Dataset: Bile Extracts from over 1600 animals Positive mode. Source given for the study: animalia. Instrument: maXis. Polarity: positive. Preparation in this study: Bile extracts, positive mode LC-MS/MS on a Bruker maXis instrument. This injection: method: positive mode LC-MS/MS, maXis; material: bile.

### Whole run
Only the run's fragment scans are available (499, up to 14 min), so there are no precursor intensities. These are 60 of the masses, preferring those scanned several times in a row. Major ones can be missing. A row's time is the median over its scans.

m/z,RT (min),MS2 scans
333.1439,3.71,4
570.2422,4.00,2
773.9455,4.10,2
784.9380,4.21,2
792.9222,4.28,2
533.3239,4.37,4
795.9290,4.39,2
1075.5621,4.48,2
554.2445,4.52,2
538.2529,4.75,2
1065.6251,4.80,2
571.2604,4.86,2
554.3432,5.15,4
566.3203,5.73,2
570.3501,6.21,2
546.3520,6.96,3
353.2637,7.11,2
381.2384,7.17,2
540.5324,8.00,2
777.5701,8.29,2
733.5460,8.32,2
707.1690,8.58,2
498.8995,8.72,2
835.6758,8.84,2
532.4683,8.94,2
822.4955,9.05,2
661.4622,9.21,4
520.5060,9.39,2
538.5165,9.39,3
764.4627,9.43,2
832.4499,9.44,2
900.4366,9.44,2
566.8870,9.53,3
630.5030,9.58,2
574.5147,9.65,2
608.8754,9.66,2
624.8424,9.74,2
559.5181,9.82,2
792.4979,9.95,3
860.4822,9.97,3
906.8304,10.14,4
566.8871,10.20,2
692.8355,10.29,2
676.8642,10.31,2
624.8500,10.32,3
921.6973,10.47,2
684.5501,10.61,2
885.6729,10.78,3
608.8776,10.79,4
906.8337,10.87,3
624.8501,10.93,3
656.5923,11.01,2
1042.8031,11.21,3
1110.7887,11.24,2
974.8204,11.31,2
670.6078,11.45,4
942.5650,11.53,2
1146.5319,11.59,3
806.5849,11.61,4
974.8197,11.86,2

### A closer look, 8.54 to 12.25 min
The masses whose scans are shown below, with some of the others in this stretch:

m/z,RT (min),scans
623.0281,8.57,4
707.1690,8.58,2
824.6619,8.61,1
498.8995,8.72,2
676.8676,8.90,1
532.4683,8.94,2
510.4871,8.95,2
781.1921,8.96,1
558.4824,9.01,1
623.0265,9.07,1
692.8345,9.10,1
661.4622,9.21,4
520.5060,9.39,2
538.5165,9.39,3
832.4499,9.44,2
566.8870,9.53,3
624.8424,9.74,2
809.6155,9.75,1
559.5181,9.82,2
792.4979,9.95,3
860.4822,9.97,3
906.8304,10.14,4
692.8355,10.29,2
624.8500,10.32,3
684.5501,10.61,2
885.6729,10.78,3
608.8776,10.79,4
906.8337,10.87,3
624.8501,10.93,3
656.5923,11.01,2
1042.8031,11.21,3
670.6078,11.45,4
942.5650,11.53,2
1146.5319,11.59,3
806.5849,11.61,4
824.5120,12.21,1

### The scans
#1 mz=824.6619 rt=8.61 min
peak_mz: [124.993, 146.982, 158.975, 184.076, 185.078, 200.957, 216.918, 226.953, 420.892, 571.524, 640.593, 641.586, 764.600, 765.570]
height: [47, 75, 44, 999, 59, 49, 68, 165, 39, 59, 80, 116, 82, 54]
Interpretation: Tentatively the lipid SM 43:4;O2 (C48H91N2O6P, [M+H]+). The selected precursor is its M+1 isotope peak.

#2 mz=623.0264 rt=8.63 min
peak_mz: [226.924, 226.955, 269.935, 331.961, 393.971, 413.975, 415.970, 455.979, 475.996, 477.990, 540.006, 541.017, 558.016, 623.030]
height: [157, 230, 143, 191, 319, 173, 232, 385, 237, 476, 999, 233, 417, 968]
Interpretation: Likely inorganic or metal-containing ion. A better scan would help confirm this.

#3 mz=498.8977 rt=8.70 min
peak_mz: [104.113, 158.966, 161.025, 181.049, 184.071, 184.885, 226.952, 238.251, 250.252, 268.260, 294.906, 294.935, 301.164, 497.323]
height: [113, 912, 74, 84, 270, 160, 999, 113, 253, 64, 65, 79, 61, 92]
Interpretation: Likely salt cluster ion. A better scan would help confirm this.

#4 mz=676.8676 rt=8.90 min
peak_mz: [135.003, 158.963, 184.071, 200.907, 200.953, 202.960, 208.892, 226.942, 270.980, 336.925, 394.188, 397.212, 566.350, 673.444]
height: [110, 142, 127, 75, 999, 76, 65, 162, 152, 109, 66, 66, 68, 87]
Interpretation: Likely inorganic or metal-containing ion. A better scan would help confirm this.

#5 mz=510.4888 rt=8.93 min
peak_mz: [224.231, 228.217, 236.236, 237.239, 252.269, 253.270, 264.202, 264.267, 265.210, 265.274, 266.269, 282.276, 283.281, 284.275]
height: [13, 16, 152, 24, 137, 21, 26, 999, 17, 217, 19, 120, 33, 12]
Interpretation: Level 3: Cer 18:1;O2/14:0 | C32H63NO3 | [M+H]+.
Peak assignments: 282.276 = C18H36NO+; 264.267 = C18H34N+; 252.269 = C17H34N+; 236.236 = C16H30N+

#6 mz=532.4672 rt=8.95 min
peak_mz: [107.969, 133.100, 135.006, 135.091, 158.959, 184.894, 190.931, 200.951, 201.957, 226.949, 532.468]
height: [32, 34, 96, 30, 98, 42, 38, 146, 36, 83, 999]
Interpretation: Appears at about the same time as scan 5, and together they fit one molecule, C32H63NO3, as [M+H]+ there and [M+Na]+ here. Going by this scan only: Ion formula probably C34H62NO3+. A better scan would help confirm this.

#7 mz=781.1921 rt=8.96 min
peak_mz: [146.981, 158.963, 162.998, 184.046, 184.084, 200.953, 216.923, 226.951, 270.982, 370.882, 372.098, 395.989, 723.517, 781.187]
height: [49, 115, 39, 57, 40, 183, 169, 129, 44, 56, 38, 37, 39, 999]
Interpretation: Likely siloxane background ion. A better scan would help confirm this.

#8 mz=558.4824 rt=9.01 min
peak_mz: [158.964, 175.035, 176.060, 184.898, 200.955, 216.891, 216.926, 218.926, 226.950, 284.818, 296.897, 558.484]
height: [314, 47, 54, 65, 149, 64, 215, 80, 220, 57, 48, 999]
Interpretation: Ion formula probably C36H64NO3+. A better scan would help confirm this.

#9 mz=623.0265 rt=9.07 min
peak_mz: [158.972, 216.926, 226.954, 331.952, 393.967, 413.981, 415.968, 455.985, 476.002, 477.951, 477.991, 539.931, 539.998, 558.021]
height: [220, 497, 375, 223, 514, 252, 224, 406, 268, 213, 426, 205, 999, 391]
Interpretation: Likely inorganic or metal-containing ion. A better scan would help confirm this.

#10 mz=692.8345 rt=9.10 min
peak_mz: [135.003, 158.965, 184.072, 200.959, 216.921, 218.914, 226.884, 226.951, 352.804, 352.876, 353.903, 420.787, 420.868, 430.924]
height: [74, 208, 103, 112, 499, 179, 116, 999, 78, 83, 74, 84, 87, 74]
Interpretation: Likely inorganic or metal-containing ion. A better scan would help confirm this.

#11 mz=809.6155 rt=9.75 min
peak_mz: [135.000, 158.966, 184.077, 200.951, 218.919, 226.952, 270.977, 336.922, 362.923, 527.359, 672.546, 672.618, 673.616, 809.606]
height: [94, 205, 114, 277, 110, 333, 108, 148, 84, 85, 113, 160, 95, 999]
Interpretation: Ion formula probably C47H87NO7P+. The selected precursor is its M+1 isotope peak.

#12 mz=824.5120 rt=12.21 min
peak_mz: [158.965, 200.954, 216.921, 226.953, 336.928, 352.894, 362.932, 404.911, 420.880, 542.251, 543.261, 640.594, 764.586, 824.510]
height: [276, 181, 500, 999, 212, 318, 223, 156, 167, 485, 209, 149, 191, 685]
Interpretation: Ion formula probably C46H76NNaO8P+. Another ion of the same compound would help confirm this. Some main peaks are unassigned, so the spectrum may be mixed.

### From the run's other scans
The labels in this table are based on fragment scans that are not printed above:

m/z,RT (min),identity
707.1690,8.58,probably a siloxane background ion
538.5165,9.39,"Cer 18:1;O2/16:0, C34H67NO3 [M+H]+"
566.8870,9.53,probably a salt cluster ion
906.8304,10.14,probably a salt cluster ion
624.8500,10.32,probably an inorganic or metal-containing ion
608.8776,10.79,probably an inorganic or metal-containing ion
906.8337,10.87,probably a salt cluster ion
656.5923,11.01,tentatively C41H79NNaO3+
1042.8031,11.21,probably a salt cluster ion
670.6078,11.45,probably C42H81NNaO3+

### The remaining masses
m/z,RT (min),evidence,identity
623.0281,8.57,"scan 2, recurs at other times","probably an inorganic or metal-containing ion (perhaps background, or a peak's tail)"
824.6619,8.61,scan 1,perhaps an isotope peak of C48H92N2O6P+
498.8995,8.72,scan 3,probably a salt cluster ion
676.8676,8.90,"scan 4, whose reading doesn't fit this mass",unknown
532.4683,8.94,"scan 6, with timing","tentatively C34H62NO3+, though it may just be [M+Na]+ of the molecule that gives 510.4871 (Cer 18:1;O2/14:0)"
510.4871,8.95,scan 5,"Cer 18:1;O2/14:0, C32H63NO3 [M+H]+"
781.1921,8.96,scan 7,probably a siloxane background ion
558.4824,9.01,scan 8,tentatively C36H64NO3+
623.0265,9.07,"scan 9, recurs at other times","probably an inorganic or metal-containing ion (perhaps background, or a peak's tail)"
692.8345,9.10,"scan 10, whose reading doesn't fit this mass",unknown
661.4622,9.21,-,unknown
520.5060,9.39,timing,probably [M+H-H2O]+ of the molecule that gives 538.5165 (Cer 18:1;O2/16:0)
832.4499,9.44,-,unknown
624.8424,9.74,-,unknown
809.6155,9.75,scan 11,perhaps an isotope peak of C47H87NO7P+
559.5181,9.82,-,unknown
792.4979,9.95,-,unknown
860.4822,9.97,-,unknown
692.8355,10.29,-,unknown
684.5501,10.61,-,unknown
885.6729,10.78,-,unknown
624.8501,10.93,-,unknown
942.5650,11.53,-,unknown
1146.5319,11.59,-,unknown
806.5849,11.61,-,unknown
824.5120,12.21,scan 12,tentatively C46H76NNaO8P+ (the spectrum may be mixed)

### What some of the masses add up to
- At 9.39 min, 2 masses probably come from one molecule, Cer 18:1;O2/16:0 (C34H67NO3): 538.5165 [M+H]+ and 520.5060 [M+H-H2O]+.